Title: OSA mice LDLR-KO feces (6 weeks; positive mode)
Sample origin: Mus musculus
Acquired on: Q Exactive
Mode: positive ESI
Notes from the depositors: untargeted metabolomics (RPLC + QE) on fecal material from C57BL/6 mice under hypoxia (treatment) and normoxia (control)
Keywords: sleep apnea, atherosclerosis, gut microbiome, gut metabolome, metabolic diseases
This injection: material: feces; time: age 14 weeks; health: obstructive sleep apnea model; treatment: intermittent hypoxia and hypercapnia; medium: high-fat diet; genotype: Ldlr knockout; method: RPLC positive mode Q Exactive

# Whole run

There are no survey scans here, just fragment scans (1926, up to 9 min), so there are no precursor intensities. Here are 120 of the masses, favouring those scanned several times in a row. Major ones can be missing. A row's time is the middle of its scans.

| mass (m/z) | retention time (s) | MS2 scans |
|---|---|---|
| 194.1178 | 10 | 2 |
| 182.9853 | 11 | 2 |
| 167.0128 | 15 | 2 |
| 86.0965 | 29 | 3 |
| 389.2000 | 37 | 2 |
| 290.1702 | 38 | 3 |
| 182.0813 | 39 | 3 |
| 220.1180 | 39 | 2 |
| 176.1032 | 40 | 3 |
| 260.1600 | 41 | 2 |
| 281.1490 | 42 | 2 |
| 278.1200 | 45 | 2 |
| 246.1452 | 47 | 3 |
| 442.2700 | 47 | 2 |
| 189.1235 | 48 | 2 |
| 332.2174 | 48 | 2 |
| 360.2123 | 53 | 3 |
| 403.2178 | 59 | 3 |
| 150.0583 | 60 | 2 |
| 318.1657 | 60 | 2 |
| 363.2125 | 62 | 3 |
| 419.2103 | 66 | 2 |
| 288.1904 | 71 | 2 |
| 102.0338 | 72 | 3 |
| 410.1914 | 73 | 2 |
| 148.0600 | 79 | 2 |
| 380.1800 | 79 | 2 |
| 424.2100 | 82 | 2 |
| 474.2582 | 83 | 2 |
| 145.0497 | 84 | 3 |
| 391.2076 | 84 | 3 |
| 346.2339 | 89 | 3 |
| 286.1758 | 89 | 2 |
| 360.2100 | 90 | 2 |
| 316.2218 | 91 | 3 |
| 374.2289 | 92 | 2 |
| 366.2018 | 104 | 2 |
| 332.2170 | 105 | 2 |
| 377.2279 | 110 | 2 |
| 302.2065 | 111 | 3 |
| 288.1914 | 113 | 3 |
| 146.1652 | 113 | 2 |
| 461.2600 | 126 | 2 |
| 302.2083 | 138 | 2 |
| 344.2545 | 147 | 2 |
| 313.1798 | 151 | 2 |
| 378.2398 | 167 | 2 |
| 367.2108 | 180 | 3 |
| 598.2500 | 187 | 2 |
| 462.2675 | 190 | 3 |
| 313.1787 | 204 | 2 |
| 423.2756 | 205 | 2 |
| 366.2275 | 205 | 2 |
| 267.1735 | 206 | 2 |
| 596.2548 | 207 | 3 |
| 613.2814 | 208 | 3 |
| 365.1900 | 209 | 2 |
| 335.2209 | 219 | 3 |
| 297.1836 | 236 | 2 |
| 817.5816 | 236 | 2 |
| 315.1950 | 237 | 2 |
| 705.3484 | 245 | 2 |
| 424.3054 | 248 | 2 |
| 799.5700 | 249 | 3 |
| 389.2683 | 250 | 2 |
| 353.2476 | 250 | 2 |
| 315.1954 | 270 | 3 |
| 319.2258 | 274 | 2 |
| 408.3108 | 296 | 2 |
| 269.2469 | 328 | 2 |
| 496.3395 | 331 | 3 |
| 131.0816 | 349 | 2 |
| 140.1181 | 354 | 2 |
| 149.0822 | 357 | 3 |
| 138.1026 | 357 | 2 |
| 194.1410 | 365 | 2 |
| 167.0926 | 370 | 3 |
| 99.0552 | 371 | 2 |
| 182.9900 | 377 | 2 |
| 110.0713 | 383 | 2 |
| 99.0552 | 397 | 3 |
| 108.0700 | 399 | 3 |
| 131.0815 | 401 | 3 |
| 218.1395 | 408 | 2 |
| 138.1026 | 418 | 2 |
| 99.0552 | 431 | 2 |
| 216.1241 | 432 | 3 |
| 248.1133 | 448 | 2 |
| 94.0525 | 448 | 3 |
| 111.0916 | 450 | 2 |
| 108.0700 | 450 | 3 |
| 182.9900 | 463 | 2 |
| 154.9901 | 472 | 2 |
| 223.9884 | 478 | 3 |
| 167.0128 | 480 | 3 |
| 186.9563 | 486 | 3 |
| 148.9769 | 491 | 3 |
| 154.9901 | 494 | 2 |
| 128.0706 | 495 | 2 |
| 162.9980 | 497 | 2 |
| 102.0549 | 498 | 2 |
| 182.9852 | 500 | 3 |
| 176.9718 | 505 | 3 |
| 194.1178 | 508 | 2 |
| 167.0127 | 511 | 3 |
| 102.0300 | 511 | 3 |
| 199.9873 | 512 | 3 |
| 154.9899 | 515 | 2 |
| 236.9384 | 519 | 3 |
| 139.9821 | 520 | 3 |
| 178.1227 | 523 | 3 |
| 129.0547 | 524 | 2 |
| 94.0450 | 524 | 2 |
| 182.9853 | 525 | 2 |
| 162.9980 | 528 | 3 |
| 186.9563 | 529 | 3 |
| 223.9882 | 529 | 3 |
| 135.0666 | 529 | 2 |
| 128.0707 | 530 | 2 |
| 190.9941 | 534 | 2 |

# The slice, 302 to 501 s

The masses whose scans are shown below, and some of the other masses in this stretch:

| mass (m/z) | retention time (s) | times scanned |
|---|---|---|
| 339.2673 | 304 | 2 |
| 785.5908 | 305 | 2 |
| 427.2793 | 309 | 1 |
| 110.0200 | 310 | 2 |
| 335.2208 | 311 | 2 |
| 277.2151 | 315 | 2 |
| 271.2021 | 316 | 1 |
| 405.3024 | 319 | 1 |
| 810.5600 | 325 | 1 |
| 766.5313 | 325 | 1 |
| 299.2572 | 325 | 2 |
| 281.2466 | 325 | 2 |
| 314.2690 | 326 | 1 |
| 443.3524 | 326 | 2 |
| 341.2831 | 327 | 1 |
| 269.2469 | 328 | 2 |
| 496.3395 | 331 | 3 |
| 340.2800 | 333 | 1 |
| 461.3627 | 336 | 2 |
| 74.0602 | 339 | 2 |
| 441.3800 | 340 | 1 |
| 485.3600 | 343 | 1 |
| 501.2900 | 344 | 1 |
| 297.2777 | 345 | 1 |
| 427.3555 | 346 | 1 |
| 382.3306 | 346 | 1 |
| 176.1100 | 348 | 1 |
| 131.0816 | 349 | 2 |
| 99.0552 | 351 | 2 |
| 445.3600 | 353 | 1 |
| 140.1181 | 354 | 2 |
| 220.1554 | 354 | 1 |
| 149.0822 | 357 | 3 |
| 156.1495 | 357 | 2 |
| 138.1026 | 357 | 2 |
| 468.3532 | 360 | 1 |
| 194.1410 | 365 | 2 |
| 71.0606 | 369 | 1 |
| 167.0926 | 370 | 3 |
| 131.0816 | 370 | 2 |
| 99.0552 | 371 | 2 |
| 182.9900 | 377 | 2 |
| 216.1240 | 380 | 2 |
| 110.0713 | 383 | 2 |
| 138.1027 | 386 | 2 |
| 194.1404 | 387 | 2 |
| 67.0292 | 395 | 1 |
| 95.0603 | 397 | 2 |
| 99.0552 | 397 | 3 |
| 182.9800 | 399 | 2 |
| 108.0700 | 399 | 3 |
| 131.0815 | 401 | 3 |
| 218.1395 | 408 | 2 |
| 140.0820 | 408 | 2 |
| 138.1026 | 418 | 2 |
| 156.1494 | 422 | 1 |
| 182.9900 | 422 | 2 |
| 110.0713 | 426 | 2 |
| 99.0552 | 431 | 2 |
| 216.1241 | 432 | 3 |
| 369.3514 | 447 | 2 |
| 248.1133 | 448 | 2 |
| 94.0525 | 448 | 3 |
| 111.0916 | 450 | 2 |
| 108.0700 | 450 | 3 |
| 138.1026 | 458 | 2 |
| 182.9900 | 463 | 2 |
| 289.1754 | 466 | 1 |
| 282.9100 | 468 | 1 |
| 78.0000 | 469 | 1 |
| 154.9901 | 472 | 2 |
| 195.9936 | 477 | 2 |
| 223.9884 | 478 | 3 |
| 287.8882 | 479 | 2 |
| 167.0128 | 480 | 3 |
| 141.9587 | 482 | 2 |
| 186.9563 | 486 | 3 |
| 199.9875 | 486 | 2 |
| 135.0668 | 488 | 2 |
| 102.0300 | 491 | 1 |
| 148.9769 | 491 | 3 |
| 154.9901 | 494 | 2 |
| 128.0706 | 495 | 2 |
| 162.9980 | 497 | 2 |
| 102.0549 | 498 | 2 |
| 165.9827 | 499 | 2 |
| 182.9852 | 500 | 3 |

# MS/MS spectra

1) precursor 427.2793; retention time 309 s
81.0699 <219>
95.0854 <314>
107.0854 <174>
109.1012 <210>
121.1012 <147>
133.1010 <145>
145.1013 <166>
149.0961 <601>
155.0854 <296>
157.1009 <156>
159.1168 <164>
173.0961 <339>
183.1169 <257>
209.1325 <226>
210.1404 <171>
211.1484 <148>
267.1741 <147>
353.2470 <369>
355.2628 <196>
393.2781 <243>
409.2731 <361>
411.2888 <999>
Fragments with one fitting formula: 155.0854 C12H11+, 109.1012 C8H13+, 107.0854 C8H11+, 95.0854 C7H11+, 81.0699 C6H9+.

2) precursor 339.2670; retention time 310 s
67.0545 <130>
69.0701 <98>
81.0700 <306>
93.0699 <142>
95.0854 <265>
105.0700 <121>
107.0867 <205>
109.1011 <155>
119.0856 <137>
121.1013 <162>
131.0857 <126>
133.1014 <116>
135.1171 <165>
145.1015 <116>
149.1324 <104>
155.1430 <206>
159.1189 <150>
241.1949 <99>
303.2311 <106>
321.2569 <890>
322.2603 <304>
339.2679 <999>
Losses from the precursor: H2O to 321.2569. Fragments: 321.2569 C24H33+, 95.0854 C7H11+, 81.0700 C6H9+. Best ion formula, uncertain: C24H35O+. Estimated probability 0.56.

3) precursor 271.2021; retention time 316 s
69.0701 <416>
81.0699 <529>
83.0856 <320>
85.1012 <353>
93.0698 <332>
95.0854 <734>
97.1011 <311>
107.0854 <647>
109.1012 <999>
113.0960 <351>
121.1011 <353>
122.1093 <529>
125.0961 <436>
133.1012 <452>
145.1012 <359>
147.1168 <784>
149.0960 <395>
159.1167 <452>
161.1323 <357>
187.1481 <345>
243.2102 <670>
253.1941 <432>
Fragments with one fitting formula: 147.1168 C11H15+, 109.1012 C8H13+, 107.0854 C8H11+, 95.0854 C7H11+, 81.0699 C6H9+. Candidate ion formulas, none certain: C14H27N2O3+, score 0.29. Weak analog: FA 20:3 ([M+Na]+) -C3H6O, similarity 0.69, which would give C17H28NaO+.

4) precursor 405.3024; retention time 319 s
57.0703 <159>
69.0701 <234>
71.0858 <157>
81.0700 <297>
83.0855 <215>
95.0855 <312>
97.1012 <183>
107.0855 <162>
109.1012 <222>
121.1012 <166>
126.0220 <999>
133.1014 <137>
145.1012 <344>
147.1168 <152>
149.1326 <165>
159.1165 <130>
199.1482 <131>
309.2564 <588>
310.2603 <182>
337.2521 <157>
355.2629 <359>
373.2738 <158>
Fragment formulas: 355.2629 C24H35O2+, 309.2564 C23H33+, 145.1012 C11H13+, 95.0855 C7H11+, 81.0700 C6H9+, 69.0701 C5H9+. Ion formula C25H41O4+; adduct and structure open. Estimated probability 0.97.

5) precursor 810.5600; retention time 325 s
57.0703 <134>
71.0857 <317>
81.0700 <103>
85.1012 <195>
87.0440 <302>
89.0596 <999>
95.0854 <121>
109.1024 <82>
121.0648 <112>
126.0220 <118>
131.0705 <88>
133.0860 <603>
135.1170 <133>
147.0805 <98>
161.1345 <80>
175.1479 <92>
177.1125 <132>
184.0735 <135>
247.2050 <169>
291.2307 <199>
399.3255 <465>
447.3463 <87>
Ion C41H80NO14+, likely [M+NH4]+ of C41H76O14; structure open. This scan alone may not settle the call. Estimated probability 0.73.
Structure candidates for C41H76O14 [M+NH4]+, most likely first: CCCCCCCCCc1ccc(OCCOCCOCCOCCOCCOCCOCCOCCOCCOCCOCCOCCOCCO)cc1: 32%; none of these: 68%

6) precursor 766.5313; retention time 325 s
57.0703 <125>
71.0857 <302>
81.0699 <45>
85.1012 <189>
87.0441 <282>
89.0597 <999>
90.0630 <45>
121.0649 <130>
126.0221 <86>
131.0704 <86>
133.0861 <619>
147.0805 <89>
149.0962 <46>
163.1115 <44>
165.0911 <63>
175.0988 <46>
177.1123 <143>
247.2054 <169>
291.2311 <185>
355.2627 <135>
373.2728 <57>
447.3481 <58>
Assigned ions: 133.0861 C6H13O3+, 89.0597 C4H9O2+. Tentatively CCCCCCCCCc1ccc(OCCOCCOCCOCCOCCOCCOCCOCCOCCOCCOCCOCCO)cc1 or a related isomer (C39H72O13, [M+NH4]+). Estimated probability 0.53.
Structure candidates for C39H72O13 [M+NH4]+, most likely first: CCCCCCCCCc1ccc(OCCOCCOCCOCCOCCOCCOCCOCCOCCOCCOCCOCCO)cc1: 34%; CCCCCCC(C)(C)c1ccc(OCCOCCOCCOCCOCCOCCOCCOCCOCCOCCOCCOCCO)cc1: 10%; CCC(C)CCC(CC)c1ccc(OCCOCCOCCOCCOCCOCCOCCOCCOCCOCCOCCOCCO)cc1: 6%; CCCCC(CCCC)c1ccc(OCCOCCOCCOCCOCCOCCOCCOCCOCCOCCOCCOCCO)cc1: 3%; none of these: 47%

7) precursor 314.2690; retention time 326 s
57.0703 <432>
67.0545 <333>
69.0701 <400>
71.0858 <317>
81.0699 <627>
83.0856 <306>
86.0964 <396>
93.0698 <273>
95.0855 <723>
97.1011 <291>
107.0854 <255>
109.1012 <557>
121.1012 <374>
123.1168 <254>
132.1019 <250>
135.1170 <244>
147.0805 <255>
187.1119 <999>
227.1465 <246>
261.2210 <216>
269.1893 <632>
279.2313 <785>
Losses from the precursor: H2O + NH3 to 279.2313. Assigned ions: 279.2313 C18H31O2+, 95.0855 C7H11+. Ion formula C18H36NO3+; adduct and structure open. Estimated probability 1.00.

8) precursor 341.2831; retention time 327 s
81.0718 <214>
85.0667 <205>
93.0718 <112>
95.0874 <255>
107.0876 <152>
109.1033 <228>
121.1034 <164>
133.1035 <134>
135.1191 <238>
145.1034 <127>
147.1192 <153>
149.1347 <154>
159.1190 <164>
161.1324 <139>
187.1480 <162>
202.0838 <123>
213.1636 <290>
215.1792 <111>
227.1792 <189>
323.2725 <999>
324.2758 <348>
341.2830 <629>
Losses from the precursor: H2O to 323.2725. Ion formula C24H37O+; adduct and structure open. This scan alone may not settle the call. Much of the strong signal is not assigned to this ion.

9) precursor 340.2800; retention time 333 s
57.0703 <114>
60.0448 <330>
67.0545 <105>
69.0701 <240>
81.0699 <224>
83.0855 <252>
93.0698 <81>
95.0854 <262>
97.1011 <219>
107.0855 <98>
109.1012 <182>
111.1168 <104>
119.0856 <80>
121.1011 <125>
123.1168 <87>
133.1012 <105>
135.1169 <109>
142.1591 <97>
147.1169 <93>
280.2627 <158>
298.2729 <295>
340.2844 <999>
Fragments with one fitting formula: 95.0854 C7H11+, 83.0855 C6H11+, 81.0699 C6H9+, 69.0701 C5H9+, 60.0448 C2H6NO+.

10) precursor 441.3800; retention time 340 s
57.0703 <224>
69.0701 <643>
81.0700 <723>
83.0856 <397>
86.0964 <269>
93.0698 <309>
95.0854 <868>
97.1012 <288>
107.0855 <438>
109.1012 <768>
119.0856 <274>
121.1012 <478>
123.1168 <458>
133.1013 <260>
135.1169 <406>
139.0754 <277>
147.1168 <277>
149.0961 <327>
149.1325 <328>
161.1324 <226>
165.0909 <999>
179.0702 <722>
Candidate ion formulas, none certain: C24H49N4O3+, score 0.79. If right, neutral C24H48N4O3, [M+H]+. If C24H49N4O3+: assigned ions: 179.0702 C10H11O3+, 165.0909 C10H13O2+, 109.1012 C8H13+, 95.0854 C7H11+, 81.0700 C6H9+, 69.0701 C5H9+. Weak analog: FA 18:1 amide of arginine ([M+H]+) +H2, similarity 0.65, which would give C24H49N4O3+.

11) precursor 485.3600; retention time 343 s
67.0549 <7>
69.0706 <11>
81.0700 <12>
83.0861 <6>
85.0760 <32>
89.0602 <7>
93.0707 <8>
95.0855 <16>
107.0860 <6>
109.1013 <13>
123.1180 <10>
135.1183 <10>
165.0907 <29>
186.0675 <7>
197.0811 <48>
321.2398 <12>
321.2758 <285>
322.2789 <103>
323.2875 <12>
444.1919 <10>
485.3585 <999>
Ion C29H50NaO4+, likely [M+Na]+ of C29H50O4; structure open. Another ion of the same compound would help confirm this. Estimated probability 0.70.

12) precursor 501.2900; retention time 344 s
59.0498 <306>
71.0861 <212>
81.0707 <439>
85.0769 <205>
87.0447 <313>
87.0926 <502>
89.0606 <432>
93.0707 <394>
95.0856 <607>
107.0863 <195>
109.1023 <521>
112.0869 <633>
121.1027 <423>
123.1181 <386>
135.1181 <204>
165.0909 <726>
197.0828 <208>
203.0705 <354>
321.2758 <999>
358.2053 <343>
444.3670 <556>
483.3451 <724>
Best ion formula, uncertain: C24H47NaO7P+. Another ion of the same compound would help confirm this. Estimated probability 0.69.

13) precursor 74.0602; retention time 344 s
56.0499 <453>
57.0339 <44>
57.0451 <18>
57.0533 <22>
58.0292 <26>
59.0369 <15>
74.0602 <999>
Losses from the precursor: H2O to 56.0499. Assigned ions: 57.0339 C3H5O+, 56.0499 C3H6N+. Ion formula C3H8NO+; adduct and structure open. May be an in-source fragment. Estimated probability 1.00.

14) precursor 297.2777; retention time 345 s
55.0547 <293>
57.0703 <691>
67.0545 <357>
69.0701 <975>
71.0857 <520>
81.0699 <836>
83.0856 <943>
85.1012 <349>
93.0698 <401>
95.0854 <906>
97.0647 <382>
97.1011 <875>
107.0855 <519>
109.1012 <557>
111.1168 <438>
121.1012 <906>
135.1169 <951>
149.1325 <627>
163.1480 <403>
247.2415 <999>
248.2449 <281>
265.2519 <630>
Losses from the precursor: CH4O to 265.2519. Assigned product ions: 247.2415 C18H31+, 135.1169 C10H15+, 83.0856 C6H11+, 69.0701 C5H9+. Tentatively the lipid FA 18:1 methyl ester (C19H36O2, [M+H]+). Estimated probability 0.65.

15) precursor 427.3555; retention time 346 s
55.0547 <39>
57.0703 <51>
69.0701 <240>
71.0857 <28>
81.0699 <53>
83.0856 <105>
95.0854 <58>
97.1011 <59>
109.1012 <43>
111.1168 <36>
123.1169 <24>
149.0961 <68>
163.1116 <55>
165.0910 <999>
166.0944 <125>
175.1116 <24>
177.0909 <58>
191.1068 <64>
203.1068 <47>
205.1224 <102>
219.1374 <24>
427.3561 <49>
Assigned product ions: 205.1224 C13H17O2+, 165.0910 C10H13O2+, 83.0856 C6H11+, 69.0701 C5H9+. Ion C29H47O2+, likely [M+H]+ of C29H46O2; structure open. Estimated probability 0.84.
Structure candidates for C29H46O2 [M+H]+, most likely first: CC(C)=CCCC(C)=CCCC(C)CCCC1(C)CCc2c(C)c(O)c(C)c(C)c2O1: 49%; none of these: 51%

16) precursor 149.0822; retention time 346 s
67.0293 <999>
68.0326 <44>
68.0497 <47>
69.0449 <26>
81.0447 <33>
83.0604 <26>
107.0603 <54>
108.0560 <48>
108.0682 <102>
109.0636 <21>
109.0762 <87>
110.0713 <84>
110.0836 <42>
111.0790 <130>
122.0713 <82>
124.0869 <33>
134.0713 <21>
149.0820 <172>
Fragment formulas: 122.0713 C6H8N3+, 110.0713 C5H8N3+, 109.0762 C6H9N2+, 67.0293 C3H3N2+. Ion C7H9N4+, likely [M+H]+ of C7H8N4; structure open. Estimated probability 0.80.
Structure candidates for C7H8N4 [M+H]+, most likely first: (2,6-dimethylpyrimidin-4-yl)cyanamide, Cc1cc(NC#N)nc(C)n1: 22%; (4,6-Dimethylpyrimidin-2-yl)cyanamide, Cc1cc(C)nc(NC#N)n1: 14%; 5,7-dimethyl-[1,2,4]triazolo[1,5-a]pyrimidine, Cc1cc(C)n2ncnc2n1: 10%; none of these: 54%

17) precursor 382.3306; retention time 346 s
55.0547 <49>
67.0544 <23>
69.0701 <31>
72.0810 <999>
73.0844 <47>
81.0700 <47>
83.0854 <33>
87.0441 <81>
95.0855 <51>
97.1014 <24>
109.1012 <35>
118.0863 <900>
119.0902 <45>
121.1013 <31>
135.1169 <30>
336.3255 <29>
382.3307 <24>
Peaks explained: 118.0863 C5H12NO2+, 95.0855 C7H11+, 87.0441 C4H7O2+, 81.0700 C6H9+, 72.0810 C4H10N+, 55.0547 C4H7+. Tentatively the lipid FA 18:1 amide of valine (C23H43NO3, [M+H]+). Estimated probability 0.60.

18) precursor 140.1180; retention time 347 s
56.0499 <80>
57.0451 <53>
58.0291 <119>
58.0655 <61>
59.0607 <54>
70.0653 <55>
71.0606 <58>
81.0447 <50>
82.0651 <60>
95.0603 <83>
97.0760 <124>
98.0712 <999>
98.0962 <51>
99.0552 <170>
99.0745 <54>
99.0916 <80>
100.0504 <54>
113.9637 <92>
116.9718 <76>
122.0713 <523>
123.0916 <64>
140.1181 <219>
Losses from the precursor: C3H6 to 98.0712. Assigned ions: 123.0916 C7H11N2+, 99.0916 C5H11N2+, 98.0712 C4H8N3+, 97.0760 C5H9N2+, 95.0603 C5H7N2+, 56.0499 C3H6N+. Ion C7H14N3+, likely [M+H]+ of C7H13N3; structure open. Estimated probability 0.86.

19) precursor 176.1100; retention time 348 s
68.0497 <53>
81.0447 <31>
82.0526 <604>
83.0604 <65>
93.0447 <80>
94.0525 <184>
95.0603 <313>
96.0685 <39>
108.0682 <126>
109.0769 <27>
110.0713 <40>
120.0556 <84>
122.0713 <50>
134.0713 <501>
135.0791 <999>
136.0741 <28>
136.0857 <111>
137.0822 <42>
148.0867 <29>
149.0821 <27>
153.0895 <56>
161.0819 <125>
No confident match or formula.

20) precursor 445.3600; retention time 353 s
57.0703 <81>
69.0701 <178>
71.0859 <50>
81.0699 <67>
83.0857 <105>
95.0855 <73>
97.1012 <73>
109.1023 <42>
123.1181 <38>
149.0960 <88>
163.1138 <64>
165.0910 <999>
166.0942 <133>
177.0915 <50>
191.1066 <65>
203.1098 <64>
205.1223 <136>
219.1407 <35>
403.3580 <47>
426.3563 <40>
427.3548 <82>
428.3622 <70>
Fragments with one fitting formula: 97.1012 C7H13+, 95.0855 C7H11+, 83.0857 C6H11+, 69.0701 C5H9+, 57.0703 C4H9+. Candidate ion formulas, none certain: C24H49N2O5+, score 0.08.

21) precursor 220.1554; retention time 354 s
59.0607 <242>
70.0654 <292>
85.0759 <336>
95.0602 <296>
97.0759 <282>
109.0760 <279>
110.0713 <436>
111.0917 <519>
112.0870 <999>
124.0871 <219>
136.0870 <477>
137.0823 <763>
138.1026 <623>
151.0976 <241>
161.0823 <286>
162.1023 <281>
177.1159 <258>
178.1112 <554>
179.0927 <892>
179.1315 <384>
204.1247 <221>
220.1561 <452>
Losses from the precursor: C3H9N to 161.0823. Assigned ions: 138.1026 C7H12N3+, 137.0823 C6H9N4+, 112.0870 C5H10N3+, 111.0917 C6H11N2+. Best ion formula, uncertain: C11H18N5+. Estimated probability 0.52.

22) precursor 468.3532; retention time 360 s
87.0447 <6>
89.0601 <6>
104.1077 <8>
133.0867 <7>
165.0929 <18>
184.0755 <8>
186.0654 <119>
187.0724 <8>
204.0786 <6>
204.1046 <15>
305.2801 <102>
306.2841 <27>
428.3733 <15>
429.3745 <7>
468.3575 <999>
Fragments with one fitting formula: 104.1077 C5H14NO+, 87.0447 C4H7O2+.

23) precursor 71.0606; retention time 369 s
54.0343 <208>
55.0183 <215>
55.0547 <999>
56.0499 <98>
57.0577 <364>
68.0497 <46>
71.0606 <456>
Losses from the precursor: NH3 to 54.0343. Ion C3H7N2+, likely [M+H]+ of C3H6N2; structure open.

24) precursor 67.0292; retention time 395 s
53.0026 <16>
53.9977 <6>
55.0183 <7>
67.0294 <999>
Best ion formula, uncertain: C3H3N2+. May be an in-source fragment.

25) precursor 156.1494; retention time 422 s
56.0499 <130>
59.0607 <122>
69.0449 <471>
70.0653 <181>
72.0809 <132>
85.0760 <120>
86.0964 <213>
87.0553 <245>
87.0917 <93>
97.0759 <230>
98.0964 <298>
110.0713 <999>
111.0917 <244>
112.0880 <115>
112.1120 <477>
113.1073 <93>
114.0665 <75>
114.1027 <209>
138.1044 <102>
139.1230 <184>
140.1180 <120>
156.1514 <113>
Losses from the precursor: NH3 to 139.1230, C3H6 to 114.1027, C2H7N to 111.0917, C3H9N to 97.0759. Fragments: 112.1120 C7H14N+, 111.0917 C6H11N2+, 98.0964 C6H12N+, 69.0449 C3H5N2+. Ion C8H18N3+, likely [M+H]+ of C8H17N3; structure open. Estimated probability 0.84.

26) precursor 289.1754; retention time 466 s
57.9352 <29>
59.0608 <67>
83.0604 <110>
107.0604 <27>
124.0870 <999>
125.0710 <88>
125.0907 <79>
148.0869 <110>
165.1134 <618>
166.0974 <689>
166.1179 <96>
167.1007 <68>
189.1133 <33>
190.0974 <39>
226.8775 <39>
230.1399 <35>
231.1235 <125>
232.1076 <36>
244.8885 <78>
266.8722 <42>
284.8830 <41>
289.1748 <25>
Fragments with one fitting formula: 83.0604 C4H7N2+, 59.0608 C2H7N2+. Candidate ion formulas, none certain: C13H25N2O5+, score 0.41.

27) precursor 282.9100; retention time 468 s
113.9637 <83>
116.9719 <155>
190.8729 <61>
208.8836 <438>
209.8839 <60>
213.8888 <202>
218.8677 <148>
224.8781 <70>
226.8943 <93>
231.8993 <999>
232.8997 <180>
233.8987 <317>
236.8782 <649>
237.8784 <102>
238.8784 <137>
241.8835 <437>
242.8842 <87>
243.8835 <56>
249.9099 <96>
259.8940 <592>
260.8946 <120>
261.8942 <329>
Reads as inorganic or metal-containing ion. Estimated probability 0.80.

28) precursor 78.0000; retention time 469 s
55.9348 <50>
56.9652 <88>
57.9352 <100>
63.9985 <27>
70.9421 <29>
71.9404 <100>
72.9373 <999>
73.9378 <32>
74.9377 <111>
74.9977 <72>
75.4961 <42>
Reads as inorganic or metal-containing ion. Estimated probability 0.80.

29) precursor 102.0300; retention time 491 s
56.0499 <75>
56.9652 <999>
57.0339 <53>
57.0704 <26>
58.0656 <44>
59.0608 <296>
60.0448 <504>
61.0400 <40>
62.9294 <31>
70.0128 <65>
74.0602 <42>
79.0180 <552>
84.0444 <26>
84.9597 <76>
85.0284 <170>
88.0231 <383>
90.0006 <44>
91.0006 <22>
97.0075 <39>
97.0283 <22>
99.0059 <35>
Fragments with one fitting formula: 85.0284 C4H5O2+, 57.0339 C3H5O+.

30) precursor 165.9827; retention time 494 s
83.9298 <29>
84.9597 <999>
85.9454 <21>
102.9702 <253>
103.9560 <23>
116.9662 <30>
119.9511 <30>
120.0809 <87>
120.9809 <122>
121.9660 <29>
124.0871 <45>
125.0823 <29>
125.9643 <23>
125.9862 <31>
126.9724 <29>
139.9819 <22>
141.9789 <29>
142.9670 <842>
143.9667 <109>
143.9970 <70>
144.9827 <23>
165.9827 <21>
Reads as inorganic or metal-containing ion. Estimated probability 0.80.

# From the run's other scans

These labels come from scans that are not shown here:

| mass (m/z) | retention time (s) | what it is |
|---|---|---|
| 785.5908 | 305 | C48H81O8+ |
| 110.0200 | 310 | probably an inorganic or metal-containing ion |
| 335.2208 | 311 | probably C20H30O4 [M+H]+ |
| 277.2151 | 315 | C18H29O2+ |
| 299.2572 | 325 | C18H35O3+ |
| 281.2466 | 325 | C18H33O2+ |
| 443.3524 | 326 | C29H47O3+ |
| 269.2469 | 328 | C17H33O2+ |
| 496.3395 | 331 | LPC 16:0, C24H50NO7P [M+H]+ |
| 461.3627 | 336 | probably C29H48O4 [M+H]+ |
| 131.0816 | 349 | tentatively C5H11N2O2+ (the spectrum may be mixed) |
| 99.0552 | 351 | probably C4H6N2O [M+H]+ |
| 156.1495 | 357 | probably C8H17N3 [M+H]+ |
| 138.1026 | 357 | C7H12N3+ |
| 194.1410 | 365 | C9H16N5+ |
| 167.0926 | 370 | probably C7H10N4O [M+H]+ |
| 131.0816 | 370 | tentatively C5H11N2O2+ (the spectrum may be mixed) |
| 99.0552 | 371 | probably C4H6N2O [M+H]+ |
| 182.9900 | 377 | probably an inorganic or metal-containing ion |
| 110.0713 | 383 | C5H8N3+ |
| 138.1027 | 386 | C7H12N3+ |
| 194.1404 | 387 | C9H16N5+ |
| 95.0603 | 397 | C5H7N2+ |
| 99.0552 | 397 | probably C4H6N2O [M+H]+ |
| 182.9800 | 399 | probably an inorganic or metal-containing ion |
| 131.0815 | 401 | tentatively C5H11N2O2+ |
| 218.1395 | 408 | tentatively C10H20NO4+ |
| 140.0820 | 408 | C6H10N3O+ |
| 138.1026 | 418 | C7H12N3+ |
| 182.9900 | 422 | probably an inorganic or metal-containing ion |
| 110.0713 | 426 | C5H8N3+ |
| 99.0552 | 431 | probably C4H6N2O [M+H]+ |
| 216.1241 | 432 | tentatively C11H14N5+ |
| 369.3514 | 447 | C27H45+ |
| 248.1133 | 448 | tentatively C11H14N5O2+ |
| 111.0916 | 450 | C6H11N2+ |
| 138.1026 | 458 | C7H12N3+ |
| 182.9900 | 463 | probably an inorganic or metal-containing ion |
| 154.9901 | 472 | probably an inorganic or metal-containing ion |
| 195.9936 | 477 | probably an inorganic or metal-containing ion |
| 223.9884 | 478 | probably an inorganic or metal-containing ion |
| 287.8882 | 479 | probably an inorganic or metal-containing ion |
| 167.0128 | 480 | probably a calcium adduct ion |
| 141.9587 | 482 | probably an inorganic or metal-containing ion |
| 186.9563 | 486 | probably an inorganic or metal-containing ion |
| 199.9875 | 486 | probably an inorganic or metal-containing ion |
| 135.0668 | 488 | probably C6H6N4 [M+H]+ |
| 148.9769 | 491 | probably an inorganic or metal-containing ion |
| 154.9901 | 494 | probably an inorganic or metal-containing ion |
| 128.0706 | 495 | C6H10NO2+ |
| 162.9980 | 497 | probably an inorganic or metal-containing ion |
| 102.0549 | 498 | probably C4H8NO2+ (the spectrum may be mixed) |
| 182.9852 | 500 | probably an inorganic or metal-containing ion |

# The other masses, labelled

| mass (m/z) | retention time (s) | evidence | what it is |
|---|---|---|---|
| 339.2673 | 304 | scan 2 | tentatively C24H35O+ |
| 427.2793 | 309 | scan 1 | no label |
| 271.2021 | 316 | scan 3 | no label |
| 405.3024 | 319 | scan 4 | C25H41O4+ |
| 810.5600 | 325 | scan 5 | probably C41H76O14 [M+NH4]+ |
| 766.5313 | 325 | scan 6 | tentatively CCCCCCCCCc1ccc(OCCOCCOCCOCCOCCOCCOCCOCCOCCOCCOCCOCCO)cc1 or an isomer, C39H72O13 [M+NH4]+, usually a lab contaminant |
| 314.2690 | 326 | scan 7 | C18H36NO3+ |
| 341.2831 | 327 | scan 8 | probably C24H37O+ (the spectrum may be mixed) |
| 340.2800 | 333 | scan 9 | no label |
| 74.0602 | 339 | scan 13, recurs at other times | C3H8NO+ (perhaps background, or a peak's tail) |
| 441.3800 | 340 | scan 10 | no label |
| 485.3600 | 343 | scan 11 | probably C29H50O4 [M+Na]+ |
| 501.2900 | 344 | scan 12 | tentatively C24H47NaO7P+ |
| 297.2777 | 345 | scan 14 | tentatively FA 18:1 methyl ester, C19H36O2 [M+H]+ |
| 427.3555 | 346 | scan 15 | probably C29H46O2 [M+H]+ |
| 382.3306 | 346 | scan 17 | tentatively FA 18:1 amide of valine, C23H43NO3 [M+H]+ |
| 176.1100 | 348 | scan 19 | no label |
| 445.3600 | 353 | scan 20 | no label |
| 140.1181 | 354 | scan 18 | probably C7H13N3 [M+H]+ |
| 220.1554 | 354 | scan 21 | tentatively C11H18N5+ |
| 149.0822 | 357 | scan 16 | probably C7H8N4 [M+H]+ |
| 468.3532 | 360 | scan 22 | no label |
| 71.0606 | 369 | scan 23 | probably C3H6N2 [M+H]+ |
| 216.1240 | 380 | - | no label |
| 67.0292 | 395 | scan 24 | tentatively C3H3N2+ |
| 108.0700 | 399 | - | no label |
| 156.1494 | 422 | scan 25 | probably C8H17N3 [M+H]+ |
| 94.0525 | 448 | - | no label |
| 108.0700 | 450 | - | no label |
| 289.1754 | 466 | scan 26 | no label |
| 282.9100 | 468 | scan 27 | probably an inorganic or metal-containing ion |
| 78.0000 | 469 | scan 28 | probably an inorganic or metal-containing ion |
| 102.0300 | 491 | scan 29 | no label |
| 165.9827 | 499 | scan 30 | probably an inorganic or metal-containing ion |